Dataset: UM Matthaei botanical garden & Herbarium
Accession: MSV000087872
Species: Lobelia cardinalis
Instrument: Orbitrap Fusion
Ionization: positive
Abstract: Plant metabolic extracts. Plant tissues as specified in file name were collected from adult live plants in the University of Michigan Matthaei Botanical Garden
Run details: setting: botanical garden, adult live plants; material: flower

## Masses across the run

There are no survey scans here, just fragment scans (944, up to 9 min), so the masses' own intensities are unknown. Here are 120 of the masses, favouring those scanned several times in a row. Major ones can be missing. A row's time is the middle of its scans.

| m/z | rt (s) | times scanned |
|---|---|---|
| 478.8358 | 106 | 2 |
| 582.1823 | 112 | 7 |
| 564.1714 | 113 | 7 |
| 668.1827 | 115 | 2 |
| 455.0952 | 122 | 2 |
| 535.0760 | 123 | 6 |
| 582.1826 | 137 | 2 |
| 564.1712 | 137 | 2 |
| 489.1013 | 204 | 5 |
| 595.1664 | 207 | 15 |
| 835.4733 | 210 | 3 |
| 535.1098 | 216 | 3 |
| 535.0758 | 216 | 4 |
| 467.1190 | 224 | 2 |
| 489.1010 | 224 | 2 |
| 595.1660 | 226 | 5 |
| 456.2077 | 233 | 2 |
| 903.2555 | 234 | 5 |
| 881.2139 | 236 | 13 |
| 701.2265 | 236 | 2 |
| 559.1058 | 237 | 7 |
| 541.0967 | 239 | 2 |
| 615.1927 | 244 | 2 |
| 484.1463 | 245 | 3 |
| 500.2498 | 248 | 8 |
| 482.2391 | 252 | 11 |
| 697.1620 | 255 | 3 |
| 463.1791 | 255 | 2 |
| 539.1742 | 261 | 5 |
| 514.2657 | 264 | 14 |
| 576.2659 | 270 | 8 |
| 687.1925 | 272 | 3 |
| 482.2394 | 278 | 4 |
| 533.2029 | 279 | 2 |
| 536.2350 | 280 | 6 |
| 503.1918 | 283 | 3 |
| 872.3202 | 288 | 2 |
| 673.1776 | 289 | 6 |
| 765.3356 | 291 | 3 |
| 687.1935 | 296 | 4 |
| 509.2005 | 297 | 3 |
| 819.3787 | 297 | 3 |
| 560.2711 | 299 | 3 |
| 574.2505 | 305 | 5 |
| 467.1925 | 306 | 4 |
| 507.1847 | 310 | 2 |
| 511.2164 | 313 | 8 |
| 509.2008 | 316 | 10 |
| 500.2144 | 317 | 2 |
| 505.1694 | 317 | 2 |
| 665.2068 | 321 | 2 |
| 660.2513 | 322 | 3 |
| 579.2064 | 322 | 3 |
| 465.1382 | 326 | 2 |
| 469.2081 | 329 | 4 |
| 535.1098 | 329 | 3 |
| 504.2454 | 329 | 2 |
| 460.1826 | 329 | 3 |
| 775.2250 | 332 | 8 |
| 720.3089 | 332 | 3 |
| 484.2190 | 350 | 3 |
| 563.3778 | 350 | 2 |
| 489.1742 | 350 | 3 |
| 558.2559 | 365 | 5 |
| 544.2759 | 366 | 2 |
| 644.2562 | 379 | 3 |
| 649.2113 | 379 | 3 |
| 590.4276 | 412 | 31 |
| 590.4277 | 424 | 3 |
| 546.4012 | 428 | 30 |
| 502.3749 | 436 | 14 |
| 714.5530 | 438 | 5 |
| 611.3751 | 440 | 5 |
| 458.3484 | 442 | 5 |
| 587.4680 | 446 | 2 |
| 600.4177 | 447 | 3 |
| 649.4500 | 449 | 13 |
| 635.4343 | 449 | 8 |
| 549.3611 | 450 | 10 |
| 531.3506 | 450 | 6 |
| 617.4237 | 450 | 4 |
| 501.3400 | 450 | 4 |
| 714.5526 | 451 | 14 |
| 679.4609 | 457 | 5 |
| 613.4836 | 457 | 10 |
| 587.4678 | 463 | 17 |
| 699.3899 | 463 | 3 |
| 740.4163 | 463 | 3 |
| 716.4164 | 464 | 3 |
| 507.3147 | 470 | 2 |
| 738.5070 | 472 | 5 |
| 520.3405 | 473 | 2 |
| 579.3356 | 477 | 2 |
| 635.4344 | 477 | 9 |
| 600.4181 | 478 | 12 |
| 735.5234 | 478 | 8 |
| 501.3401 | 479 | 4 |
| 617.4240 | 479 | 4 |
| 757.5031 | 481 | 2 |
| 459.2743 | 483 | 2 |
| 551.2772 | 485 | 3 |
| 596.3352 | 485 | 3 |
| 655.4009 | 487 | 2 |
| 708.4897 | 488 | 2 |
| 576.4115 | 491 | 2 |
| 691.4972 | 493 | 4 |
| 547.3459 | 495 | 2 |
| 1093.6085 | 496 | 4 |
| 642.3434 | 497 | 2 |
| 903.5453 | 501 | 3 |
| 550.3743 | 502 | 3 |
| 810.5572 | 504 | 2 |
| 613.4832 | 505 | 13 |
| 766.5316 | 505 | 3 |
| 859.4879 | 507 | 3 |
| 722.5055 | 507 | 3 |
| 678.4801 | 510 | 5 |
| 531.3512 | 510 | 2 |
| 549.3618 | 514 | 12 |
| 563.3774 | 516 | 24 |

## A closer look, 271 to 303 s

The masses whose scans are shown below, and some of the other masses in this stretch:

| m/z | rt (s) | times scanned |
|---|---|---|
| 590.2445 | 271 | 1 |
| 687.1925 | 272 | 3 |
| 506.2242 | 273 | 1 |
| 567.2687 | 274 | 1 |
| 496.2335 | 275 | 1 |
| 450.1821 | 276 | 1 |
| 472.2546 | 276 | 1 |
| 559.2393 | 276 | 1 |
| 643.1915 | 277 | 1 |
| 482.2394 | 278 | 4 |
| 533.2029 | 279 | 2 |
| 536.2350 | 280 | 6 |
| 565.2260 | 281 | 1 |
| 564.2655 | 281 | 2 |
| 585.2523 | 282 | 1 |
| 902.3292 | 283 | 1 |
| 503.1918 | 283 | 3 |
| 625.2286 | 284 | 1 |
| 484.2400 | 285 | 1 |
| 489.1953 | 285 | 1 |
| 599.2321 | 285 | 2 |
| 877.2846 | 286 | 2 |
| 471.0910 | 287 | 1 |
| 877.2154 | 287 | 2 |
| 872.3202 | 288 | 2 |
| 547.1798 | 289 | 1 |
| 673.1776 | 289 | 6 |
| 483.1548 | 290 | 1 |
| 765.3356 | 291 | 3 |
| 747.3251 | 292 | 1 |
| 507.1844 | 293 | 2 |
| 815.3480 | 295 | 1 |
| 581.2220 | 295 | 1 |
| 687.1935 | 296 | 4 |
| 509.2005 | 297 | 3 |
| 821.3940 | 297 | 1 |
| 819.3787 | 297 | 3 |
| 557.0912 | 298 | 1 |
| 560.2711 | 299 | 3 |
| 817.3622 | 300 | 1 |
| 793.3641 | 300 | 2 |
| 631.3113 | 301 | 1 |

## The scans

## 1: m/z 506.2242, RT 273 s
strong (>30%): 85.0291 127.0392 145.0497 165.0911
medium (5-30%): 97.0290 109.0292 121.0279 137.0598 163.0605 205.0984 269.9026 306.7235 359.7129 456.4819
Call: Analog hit: Glucopyranoside, 2-hydroxy-4-(2-propen-1-yl)phenyl 6-O-beta-D-glucopyranosyl- | CC=Cc1ccc(OC2OC(COC3OC(CO)C(O)C(O)C3O)C(O)C(O)C2O)c(O)c1 | [M+NH4]+ | delta +14.0157 | +CH2. Ion C22H36NO12+, neutral C22H32O12. The scaffold is a hypothesis.
Assigned peaks:
85.0291 C4H5O2+
97.0290 C5H5O2+
109.0292 C6H5O2+
127.0392 C6H7O3+
137.0598 C8H9O2+
145.0497 C6H9O4+
163.0605 C6H11O5+
165.0911 C10H13O2+

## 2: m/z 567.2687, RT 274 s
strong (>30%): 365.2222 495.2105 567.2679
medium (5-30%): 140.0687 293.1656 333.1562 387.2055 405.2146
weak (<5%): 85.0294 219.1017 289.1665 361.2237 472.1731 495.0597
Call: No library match. No formula scored well. Neutral losses: C6H10O5 to 405.2146, C6H12O6 to 387.2055.

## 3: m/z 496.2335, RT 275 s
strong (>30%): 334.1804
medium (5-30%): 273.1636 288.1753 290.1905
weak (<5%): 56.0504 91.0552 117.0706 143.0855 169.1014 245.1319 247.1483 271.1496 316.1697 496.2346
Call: Best ion formula, uncertain: C28H34NO7+.
Assigned peaks:
247.1483 C19H19+
273.1636 C21H21+
288.1753 C21H22N+
290.1905 C21H24N+
334.1804 C22H24NO2+
496.2346 C28H34NO7+ (precursor)

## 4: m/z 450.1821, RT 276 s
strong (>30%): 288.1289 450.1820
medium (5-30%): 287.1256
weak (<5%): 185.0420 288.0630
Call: Best ion formula, uncertain: C21H30NaO9+. What was isolated is the M+1 isotope of that ion.

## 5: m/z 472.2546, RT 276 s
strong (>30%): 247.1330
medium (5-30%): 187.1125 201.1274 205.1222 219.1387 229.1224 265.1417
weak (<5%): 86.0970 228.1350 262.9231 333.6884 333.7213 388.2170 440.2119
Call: Likely formula C23H34O9 ([M+NH4]+, ion C23H38NO9+).
Assigned peaks:
187.1125 C13H15O+
201.1274 C14H17O+
205.1222 C13H17O2+
219.1387 C14H19O2+
229.1224 C15H17O2+
247.1330 C15H19O3+

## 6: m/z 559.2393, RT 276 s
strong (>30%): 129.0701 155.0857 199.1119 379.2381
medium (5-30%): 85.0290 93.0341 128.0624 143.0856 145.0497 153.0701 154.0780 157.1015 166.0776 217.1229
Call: Tentatively OCCCCC(C=CC#CC#CC=CCOC1OC(CO)C(O)C(O)C1O)OC1OC(CO)C(O)C(O)C1O or a related isomer (C26H38O13, [M+H]+). Class: Fatty Acyls.
Assigned peaks:
85.0290 C4H5O2+
93.0341 C6H5O+
128.0624 C10H8+•
129.0701 C10H9+
143.0856 C11H11+
145.0497 C6H9O4+
153.0701 C12H9+
154.0780 C12H10+•
155.0857 C12H11+
157.1015 C12H13+
166.0776 C13H10+•
199.1119 C14H15O+
217.1229 C14H17O2+

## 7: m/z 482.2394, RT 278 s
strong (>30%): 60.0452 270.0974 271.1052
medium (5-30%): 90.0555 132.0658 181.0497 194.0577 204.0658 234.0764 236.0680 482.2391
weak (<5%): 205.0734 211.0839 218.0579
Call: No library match. Formula candidates: C24H36NO9+, score 0.60. If C24H36NO9+: assigned product ions: 270.0974 C12H16NO6+, 234.0764 C12H12NO4+, 204.0658 C11H10NO3+, 181.0497 C9H9O4+.

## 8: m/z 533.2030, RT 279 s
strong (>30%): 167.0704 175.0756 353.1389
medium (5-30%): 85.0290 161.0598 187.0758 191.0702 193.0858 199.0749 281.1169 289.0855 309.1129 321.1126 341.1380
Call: Tentatively COc1cc(C2Oc3c(OC)cc(C=CCO)cc3C2COC2OC(CO)C(O)C(O)C2O)cc(OC)c1O or a related isomer (C27H34O12, [M+H-H2O]+).
Assigned peaks:
85.0290 C4H5O2+
161.0598 C10H9O2+
167.0704 C9H11O3+
175.0756 C11H11O2+
187.0758 C12H11O2+
191.0702 C11H11O3+
193.0858 C11H13O3+
199.0749 C13H11O2+
281.1169 C18H17O3+
289.0855 C19H13O3+
309.1129 C19H17O4+
321.1126 C20H17O4+
341.1380 C20H21O5+
353.1389 C21H21O5+

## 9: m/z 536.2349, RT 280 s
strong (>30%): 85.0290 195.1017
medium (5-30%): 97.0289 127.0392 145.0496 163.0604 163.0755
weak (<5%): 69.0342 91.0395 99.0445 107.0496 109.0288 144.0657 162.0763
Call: Tentatively C=CCc1cc(OC)c(OC2OC(COC3OC(CO)C(O)C(O)C3O)C(O)C(O)C2O)c(OC)c1 or a related isomer (C23H34O13, [M+NH4]+).
Ranked candidates for C23H34O13 [M+NH4]+:
C=CCc1cc(OC)c(OC2OC(COC3OC(CO)C(O)C(O)C3O)C(O)C(O)C2O)c(OC)c1 0.23
none of these 0.77
Assigned peaks:
85.0290 C4H5O2+
97.0289 C5H5O2+
127.0392 C6H7O3+
145.0496 C6H9O4+
163.0604 C6H11O5+
163.0755 C10H11O2+
195.1017 C11H15O3+

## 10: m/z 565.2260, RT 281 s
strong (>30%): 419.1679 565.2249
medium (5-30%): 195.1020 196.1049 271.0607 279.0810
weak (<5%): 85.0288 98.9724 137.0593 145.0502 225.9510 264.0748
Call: Best ion formula, uncertain: C26H38NaO12+.
Assigned peaks:
85.0288 C4H5O2+
137.0593 C8H9O2+
145.0502 C6H9O4+
195.1020 C11H15O3+
271.0607 C15H11O5+
279.0810 C21H11O+
419.1679 C20H28NaO8+
565.2249 C26H38NaO12+ (precursor)

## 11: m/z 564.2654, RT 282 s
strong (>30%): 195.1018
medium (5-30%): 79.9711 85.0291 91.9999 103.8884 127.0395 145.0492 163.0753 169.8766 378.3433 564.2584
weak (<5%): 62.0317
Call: Likely formula C25H38O13 ([M+NH4]+, ion C25H42NO13+).
Assigned peaks:
85.0291 C4H5O2+
127.0395 C6H7O3+
145.0492 C6H9O4+
163.0753 C10H11O2+
195.1018 C11H15O3+

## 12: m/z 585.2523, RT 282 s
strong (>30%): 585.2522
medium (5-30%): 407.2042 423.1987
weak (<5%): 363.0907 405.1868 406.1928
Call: Likely formula C26H42O13 ([M+Na]+, ion C26H42NaO13+).
Assigned peaks:
405.1868 C20H30NaO7+
407.2042 C20H32NaO7+
423.1987 C20H32NaO8+
585.2522 C26H42NaO13+ (precursor)

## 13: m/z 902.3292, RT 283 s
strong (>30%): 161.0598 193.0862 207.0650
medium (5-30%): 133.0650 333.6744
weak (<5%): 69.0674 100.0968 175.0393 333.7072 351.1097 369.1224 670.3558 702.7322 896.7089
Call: Likely formula C20H26O11 ([2M+NH4]+, ion C40H56NO22+). Another ion of the same compound would help confirm this.
Assigned peaks:
133.0650 C9H9O+
161.0598 C10H9O2+
193.0862 C11H13O3+
207.0650 C11H11O4+

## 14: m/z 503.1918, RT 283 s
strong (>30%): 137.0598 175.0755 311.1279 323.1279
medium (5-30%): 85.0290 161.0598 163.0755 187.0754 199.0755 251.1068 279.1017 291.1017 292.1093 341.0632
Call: Ion formula C26H31O10+; adduct and structure open.
Assigned peaks:
85.0290 C4H5O2+
137.0598 C8H9O2+
161.0598 C10H9O2+
163.0755 C10H11O2+
175.0755 C11H11O2+
187.0754 C12H11O2+
199.0755 C13H11O2+
251.1068 C17H15O2+
279.1017 C18H15O3+
291.1017 C19H15O3+
311.1279 C19H19O4+
323.1279 C20H19O4+

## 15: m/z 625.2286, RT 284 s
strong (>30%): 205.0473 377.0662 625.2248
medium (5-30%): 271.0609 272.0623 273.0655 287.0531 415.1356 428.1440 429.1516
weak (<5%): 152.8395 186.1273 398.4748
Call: Best ion formula, uncertain: C31H38NaO12+. This scan alone may not settle the call.
Assigned peaks:
205.0473 C9H10NaO4+
271.0609 C15H11O5+
287.0531 C13H12NaO6+
415.1356 C20H24NaO8+
428.1440 C21H25NaO8+•
429.1516 C21H26NaO8+
625.2248 C31H38NaO12+ (precursor)

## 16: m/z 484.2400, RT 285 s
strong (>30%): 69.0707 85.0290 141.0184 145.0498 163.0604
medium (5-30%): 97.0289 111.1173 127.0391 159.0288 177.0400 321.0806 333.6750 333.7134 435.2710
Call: Likely formula C20H34O12 ([M+NH4]+, ion C20H38NO12+).
Assigned peaks:
69.0707 C5H9+
85.0290 C4H5O2+
97.0289 C5H5O2+
111.1173 C8H15+
127.0391 C6H7O3+
141.0184 C6H5O4+
145.0498 C6H9O4+
159.0288 C6H7O5+
163.0604 C6H11O5+
177.0400 C6H9O6+

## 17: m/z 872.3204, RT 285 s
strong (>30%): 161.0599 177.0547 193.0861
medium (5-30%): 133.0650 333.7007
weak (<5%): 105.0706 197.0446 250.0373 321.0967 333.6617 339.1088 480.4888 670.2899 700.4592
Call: Likely formula C39H50O21 ([M+NH4]+, ion C39H54NO21+).
Assigned peaks:
133.0650 C9H9O+
161.0599 C10H9O2+
177.0547 C10H9O3+
193.0861 C11H13O3+
339.1088 C16H19O8+

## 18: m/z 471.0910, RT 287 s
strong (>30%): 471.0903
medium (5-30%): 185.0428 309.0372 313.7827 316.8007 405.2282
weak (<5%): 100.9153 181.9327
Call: Best ion formula, uncertain: C21H20NaO11+.
Assigned peaks:
185.0428 C6H10NaO5+
309.0372 C15H10NaO6+
471.0903 C21H20NaO11+ (precursor)

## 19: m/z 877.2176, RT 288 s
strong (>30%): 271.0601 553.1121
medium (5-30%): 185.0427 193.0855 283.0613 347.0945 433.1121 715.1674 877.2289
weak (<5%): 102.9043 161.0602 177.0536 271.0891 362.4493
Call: Likely formula C43H40O20 ([M+H]+, ion C43H41O20+). This scan alone may not settle the call.
Ranked candidates for C43H40O20 [M+H]+:
O=c1cc(-c2ccc(O)cc2)oc2c(Cc3c(O)c(C4OC(CO)C(O)C(O)C4O)c(O)c4c(=O)cc(-c5ccc(O)cc5)oc34)c(O)c(C3OC(CO)C(O)C(O)C3O)c(O)c12 0.25
none of these 0.75
Assigned peaks:
193.0855 C11H13O3+
271.0601 C15H11O5+
283.0613 C16H11O5+
433.1121 C21H21O10+
553.1121 C31H21O10+
715.1674 C37H31O15+
877.2289 C43H41O20+ (precursor)

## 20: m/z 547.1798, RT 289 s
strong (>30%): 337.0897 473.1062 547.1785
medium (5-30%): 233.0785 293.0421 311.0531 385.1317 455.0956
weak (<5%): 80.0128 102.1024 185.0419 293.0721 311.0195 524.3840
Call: Best ion formula, uncertain: C27H31O12+. This scan alone may not settle the call.

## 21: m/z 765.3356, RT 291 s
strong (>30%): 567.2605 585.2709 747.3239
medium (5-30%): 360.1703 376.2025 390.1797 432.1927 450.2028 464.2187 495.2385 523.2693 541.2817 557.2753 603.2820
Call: Likely formula C39H48N4O12 ([M+H]+, ion C39H49N4O12+).
Assigned peaks:
360.1703 C22H22N3O2+
376.2025 C23H26N3O2+
432.1927 C25H26N3O4+
450.2028 C25H28N3O5+
464.2187 C26H30N3O5+
585.2709 C33H37N4O6+
603.2820 C33H39N4O7+
747.3239 C39H47N4O11+

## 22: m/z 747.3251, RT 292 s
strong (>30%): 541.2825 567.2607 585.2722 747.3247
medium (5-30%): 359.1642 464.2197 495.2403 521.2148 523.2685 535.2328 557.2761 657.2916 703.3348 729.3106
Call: Appears at about the same time as scan 21, and together they fit one molecule, C39H48N4O12, as [M+H]+ there and [M+H-H2O]+ here. That would make the ion C39H47N4O11+.
Assigned peaks:
359.1642 C24H23O3+
464.2197 C26H30N3O5+
567.2607 C33H35N4O5+
585.2722 C33H37N4O6+
657.2916 C36H41N4O8+
703.3348 C38H47N4O9+
729.3106 C39H45N4O10+
747.3247 C39H47N4O11+ (precursor)

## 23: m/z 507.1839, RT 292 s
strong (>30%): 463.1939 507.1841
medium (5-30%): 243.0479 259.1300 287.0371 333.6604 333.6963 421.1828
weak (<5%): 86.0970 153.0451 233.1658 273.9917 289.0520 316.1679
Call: Likely formula C23H32O11 ([M+Na]+, ion C23H32NaO11+).
Assigned peaks:
243.0479 C8H12NaO7+
259.1300 C14H20NaO3+
287.0371 C9H12NaO9+
289.0520 C9H14NaO9+
421.1828 C20H30NaO8+
463.1939 C22H32NaO9+
507.1841 C23H32NaO11+ (precursor)

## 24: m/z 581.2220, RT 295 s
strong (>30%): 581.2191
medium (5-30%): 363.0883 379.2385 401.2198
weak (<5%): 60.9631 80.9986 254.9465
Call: Best ion formula, uncertain: C26H38NaO13+. This scan alone may not settle the call.

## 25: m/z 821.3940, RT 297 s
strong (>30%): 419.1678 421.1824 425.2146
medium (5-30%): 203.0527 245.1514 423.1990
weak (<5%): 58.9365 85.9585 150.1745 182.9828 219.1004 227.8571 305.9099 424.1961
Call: Best ion formula, uncertain: C42H61O16+. This scan alone may not settle the call.

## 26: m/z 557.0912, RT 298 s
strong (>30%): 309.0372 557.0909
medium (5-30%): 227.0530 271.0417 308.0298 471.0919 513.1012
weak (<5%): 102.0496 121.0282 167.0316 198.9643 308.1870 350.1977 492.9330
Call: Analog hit: Quercetin 3-O-malonylglucoside | O=C(O)CC(=O)OCC1OC(Oc2c(-c3ccc(O)c(O)c3)oc3cc(O)cc(O)c3c2=O)C(O)C(O)C1O | [M+Na]+ | delta -15.9949 | -O. So [M+Na]+ of C24H22O14. The link is tentative.
Assigned peaks:
167.0316 C6H8NaO4+
227.0530 C8H12NaO6+
271.0417 C9H12NaO8+
308.0298 C15H9NaO6+•
309.0372 C15H10NaO6+
513.1012 C23H22NaO12+
557.0909 C24H22NaO14+ (precursor)

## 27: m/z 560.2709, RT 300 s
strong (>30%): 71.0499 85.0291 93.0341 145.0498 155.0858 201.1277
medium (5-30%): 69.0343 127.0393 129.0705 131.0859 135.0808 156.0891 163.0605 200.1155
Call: Likely formula C26H38O12 ([M+NH4]+, ion C26H42NO12+).
Ranked candidates for C26H38O12 [M+NH4]+:
CC=CC#CC#CCC(C=CCCCO)OC1OC(CO)C(O)C(O)C1OC1OC(CO)C(O)C(O)C1O 0.10
CC=CC#CC#CC=CC(CCCCO)OC1OC(CO)C(O)C(O)C1OC1OC(CO)C(O)C(O)C1O 0.08
CC=CC#CC#CC=CCCC(CCO)OC1OC(CO)C(O)C(O)C1OC1OC(CO)C(O)C(O)C1O 0.06
none of these 0.76
Assigned peaks:
69.0343 C4H5O+
71.0499 C4H7O+
85.0291 C4H5O2+
93.0341 C6H5O+
127.0393 C6H7O3+
129.0705 C10H9+
131.0859 C10H11+
135.0808 C9H11O+
145.0498 C6H9O4+
155.0858 C12H11+
163.0605 C6H11O5+
201.1277 C14H17O+

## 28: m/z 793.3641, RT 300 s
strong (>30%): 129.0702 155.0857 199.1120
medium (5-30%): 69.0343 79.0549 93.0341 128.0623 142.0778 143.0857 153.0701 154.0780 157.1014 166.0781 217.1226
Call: Ion formula C40H57O16+; adduct and structure open.
Ranked candidates for C20H28O8 [2M+H]+:
Lobetyolin, CC=CC#CC#CC(O)C(C=CCCCO)OC1OC(CO)C(O)C(O)C1O 0.10
none of these 0.90
Assigned peaks:
69.0343 C4H5O+
79.0549 C6H7+
93.0341 C6H5O+
128.0623 C10H8+•
129.0702 C10H9+
142.0778 C11H10+•
143.0857 C11H11+
153.0701 C12H9+
154.0780 C12H10+•
155.0857 C12H11+
157.1014 C12H13+
166.0781 C13H10+•
199.1120 C14H15O+
217.1226 C14H17O2+

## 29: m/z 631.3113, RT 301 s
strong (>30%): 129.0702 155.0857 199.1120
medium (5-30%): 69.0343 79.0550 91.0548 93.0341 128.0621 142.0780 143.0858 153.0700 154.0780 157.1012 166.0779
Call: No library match. Formula candidates: C34H47O11+, score 0.70. If right, neutral C34H46O11, [M+H]+. If C34H47O11+: assigned ions: 199.1120 C14H15O+, 157.1012 C12H13+, 155.0857 C12H11+, 153.0700 C12H9+, 143.0858 C11H11+, 129.0702 C10H9+, 93.0341 C6H5O+, 91.0548 C7H7+, 79.0550 C6H7+, 69.0343 C4H5O+.

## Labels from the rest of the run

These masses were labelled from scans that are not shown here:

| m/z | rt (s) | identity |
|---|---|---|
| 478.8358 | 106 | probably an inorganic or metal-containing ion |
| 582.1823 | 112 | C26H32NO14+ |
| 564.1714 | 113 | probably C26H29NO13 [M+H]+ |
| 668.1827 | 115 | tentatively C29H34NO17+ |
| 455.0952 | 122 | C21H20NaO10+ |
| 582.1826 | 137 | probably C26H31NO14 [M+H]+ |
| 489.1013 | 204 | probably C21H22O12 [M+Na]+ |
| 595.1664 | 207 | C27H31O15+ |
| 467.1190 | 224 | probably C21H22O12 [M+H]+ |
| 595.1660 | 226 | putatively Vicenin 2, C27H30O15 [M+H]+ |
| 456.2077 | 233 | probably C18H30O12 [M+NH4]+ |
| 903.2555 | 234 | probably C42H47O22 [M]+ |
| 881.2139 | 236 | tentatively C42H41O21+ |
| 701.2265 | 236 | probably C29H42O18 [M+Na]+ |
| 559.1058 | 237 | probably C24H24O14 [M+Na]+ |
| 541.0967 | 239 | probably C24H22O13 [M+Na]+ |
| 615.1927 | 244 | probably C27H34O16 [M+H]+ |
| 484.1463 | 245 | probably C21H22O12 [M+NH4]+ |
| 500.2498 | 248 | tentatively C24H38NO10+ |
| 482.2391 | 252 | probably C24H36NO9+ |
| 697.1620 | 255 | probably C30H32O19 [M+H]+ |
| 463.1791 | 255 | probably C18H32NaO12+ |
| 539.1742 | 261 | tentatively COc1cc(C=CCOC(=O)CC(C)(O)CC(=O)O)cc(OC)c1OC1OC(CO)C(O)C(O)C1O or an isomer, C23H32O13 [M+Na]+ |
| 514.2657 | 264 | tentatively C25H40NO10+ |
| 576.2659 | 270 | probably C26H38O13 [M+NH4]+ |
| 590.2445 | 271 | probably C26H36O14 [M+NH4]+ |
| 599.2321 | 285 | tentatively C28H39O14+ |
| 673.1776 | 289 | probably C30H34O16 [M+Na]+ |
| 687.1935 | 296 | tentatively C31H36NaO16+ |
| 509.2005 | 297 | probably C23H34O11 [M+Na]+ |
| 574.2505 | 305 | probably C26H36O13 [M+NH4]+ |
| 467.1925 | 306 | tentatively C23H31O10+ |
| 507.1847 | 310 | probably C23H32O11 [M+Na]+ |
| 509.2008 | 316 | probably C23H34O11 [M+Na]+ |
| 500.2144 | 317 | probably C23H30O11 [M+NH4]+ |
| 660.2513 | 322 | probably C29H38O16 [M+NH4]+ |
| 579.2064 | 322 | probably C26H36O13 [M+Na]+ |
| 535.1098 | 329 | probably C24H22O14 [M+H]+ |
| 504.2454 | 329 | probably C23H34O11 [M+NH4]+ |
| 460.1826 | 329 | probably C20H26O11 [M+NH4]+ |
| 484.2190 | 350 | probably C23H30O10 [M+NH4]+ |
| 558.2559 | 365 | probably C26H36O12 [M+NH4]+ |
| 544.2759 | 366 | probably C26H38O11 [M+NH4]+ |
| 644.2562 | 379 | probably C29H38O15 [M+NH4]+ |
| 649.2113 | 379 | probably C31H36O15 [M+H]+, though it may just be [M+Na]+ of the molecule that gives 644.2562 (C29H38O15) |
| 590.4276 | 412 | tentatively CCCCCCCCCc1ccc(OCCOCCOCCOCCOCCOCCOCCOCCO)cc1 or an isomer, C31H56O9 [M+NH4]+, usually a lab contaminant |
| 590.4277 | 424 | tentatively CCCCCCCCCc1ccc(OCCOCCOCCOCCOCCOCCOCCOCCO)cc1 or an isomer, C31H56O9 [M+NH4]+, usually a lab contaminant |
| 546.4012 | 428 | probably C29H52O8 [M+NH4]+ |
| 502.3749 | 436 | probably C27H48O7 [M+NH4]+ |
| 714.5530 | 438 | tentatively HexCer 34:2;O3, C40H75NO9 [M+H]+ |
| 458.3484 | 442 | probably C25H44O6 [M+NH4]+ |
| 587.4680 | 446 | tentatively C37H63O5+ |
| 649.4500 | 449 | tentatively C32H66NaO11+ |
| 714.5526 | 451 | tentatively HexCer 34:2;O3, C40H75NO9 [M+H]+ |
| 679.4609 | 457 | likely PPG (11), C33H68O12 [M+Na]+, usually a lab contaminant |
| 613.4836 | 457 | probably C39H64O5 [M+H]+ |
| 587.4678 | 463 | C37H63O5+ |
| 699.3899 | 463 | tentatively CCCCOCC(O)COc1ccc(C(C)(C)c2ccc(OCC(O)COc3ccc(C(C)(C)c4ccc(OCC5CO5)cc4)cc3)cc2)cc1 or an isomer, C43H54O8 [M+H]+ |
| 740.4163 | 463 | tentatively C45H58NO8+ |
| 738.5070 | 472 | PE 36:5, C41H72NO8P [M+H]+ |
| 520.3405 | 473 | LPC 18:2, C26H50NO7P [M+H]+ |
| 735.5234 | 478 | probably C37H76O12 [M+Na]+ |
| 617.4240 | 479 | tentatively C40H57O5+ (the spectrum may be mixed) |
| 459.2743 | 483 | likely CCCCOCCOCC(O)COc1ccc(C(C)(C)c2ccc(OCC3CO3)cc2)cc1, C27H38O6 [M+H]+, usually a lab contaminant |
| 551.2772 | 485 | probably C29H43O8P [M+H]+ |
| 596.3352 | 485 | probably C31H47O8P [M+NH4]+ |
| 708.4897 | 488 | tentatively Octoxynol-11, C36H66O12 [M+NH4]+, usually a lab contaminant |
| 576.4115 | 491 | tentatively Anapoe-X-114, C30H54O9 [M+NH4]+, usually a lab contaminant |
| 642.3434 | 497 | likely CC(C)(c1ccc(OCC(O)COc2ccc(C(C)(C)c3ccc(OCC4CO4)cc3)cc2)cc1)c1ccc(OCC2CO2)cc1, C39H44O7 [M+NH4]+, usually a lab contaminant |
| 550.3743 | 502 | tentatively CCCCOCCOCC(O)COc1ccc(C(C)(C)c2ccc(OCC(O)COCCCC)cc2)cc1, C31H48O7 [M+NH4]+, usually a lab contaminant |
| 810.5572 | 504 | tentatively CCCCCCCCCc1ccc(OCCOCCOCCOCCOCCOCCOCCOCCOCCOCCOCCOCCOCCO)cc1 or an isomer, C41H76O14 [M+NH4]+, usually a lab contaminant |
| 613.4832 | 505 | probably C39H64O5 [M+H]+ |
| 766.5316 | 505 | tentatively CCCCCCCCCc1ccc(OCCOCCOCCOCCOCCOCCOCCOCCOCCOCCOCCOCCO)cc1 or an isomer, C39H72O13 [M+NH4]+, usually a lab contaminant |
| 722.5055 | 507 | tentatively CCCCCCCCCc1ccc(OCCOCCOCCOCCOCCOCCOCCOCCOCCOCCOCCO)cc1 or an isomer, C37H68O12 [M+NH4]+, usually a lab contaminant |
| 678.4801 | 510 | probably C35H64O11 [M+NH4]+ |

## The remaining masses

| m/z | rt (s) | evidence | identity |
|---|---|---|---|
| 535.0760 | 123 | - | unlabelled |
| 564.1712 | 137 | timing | probably [M+H-H2O]+ of the molecule that gives 582.1826 (C26H31NO14) |
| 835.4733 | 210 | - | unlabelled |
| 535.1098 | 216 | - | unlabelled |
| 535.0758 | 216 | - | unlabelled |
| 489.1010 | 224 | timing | probably [M+Na]+ of the molecule that gives 467.1190 (C21H22O12) |
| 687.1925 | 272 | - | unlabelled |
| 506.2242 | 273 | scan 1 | probably C22H32O12 [M+NH4]+ |
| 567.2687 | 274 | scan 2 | unlabelled |
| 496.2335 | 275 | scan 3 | tentatively C28H34NO7+ |
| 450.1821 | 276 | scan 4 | perhaps an isotope peak of C21H30NaO9+ |
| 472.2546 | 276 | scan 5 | probably C23H34O9 [M+NH4]+ |
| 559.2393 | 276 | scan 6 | tentatively OCCCCC(C=CC#CC#CC=CCOC1OC(CO)C(O)C(O)C1O)OC1OC(CO)C(O)C(O)C1O or an isomer, C26H38O13 [M+H]+ |
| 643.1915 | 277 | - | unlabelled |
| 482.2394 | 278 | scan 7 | unlabelled |
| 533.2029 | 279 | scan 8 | tentatively COc1cc(C2Oc3c(OC)cc(C=CCO)cc3C2COC2OC(CO)C(O)C(O)C2O)cc(OC)c1O or an isomer, C27H34O12 [M+H-H2O]+ |
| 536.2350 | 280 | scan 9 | tentatively C=CCc1cc(OC)c(OC2OC(COC3OC(CO)C(O)C(O)C3O)C(O)C(O)C2O)c(OC)c1 or an isomer, C23H34O13 [M+NH4]+ |
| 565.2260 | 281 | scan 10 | tentatively C26H38NaO12+ |
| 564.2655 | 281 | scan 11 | probably C25H38O13 [M+NH4]+ |
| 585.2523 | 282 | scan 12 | probably C26H42O13 [M+Na]+ |
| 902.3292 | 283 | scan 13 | probably C20H26O11 [2M+NH4]+ |
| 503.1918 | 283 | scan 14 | C26H31O10+ |
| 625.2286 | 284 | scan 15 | tentatively C31H38NaO12+ |
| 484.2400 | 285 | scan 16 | probably C20H34O12 [M+NH4]+ |
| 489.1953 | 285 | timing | probably [M+Na]+ of the molecule that gives 484.2400 (C20H34O12) |
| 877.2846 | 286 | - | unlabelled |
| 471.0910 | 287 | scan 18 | tentatively C21H20NaO11+ |
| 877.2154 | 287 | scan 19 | probably C43H40O20 [M+H]+ |
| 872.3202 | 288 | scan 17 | probably C39H50O21 [M+NH4]+ |
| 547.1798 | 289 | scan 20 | tentatively C27H31O12+ |
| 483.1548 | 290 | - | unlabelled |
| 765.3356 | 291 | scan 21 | probably C39H48N4O12 [M+H]+ |
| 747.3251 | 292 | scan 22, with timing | probably [M+H-H2O]+ of the molecule that gives 765.3356 (C39H48N4O12) |
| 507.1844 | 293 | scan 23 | probably C23H32O11 [M+Na]+ |
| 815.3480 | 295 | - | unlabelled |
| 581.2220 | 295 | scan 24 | tentatively C26H38NaO13+ |
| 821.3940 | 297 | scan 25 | tentatively C42H61O16+ |
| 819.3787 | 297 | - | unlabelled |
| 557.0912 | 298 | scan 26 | probably C24H22O14 [M+Na]+ |
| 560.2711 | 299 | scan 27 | probably C26H38O12 [M+NH4]+ |
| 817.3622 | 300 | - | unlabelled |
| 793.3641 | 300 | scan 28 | C40H57O16+ |
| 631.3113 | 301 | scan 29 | unlabelled |
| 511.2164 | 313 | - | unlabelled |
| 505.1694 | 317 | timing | probably [M+Na]+ of the molecule that gives 500.2144 (C23H30O11) |
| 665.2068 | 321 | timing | probably [M+Na]+ of the molecule that gives 660.2513 (C29H38O16) |
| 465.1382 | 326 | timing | probably [M+Na]+ of the molecule that gives 460.1826 (C20H26O11) |
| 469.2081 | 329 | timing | probably [M+H-H2O]+ of the molecule that gives 504.2454 (C23H34O11) |
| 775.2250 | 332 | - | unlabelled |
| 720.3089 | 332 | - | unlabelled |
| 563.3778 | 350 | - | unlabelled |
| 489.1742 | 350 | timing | probably [M+Na]+ of the molecule that gives 484.2190 (C23H30O10) |
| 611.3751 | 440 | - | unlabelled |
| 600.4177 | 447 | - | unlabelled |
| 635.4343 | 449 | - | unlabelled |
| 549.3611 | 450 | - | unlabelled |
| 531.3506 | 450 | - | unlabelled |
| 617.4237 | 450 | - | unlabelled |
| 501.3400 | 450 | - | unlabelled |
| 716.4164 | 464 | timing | probably [M+NH4]+ of the molecule that gives 699.3899 (C43H54O8) |
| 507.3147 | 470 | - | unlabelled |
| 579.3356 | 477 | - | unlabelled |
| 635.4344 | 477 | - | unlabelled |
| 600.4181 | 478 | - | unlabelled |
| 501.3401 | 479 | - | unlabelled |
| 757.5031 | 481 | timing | probably [M+2Na-H]+ of the molecule that gives 735.5234 (C37H76O12) |
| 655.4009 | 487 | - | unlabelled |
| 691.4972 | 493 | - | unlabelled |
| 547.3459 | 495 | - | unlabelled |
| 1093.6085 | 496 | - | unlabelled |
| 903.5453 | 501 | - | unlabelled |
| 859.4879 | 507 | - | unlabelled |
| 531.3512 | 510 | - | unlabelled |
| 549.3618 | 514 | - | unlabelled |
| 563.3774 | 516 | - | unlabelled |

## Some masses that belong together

- At 137 s, 2 masses probably come from one molecule, C26H31NO14: 582.1826 [M+H]+ and 564.1712 [M+H-H2O]+.
- At 224 s, 2 masses probably come from one molecule, C21H22O12: 467.1190 [M+H]+ and 489.1010 [M+Na]+.
- At 285 s, 2 masses probably come from one molecule, C20H34O12: 484.2400 [M+NH4]+ and 489.1953 [M+Na]+.
- At 291 s, 2 masses probably come from one molecule, C39H48N4O12: 765.3356 [M+H]+ and 747.3251 [M+H-H2O]+.
- At 317 s, 2 masses probably come from one molecule, C23H30O11: 500.2144 [M+NH4]+ and 505.1694 [M+Na]+.
- At 322 s, 2 masses probably come from one molecule, C29H38O16: 660.2513 [M+NH4]+ and 665.2068 [M+Na]+.
- At 329 s, 2 masses probably come from one molecule, C23H34O11: 504.2454 [M+NH4]+ and 469.2081 [M+H-H2O]+.
- At 329 s, 2 masses probably come from one molecule, C20H26O11: 460.1826 [M+NH4]+ and 465.1382 [M+Na]+.
- At 350 s, 2 masses probably come from one molecule, C23H30O10: 484.2190 [M+NH4]+ and 489.1742 [M+Na]+.
- At 463 s, 2 masses probably come from one molecule, tentatively CCCCOCC(O)COc1ccc(C(C)(C)c2ccc(OCC(O)COc3ccc(C(C)(C)c4ccc(OCC5CO5)cc4)cc3)cc2)cc1 or an isomer (C43H54O8): 699.3899 [M+H]+ and 716.4164 [M+NH4]+.
- At 478 s, 2 masses probably come from one molecule, C37H76O12: 735.5234 [M+Na]+ and 757.5031 [M+2Na-H]+.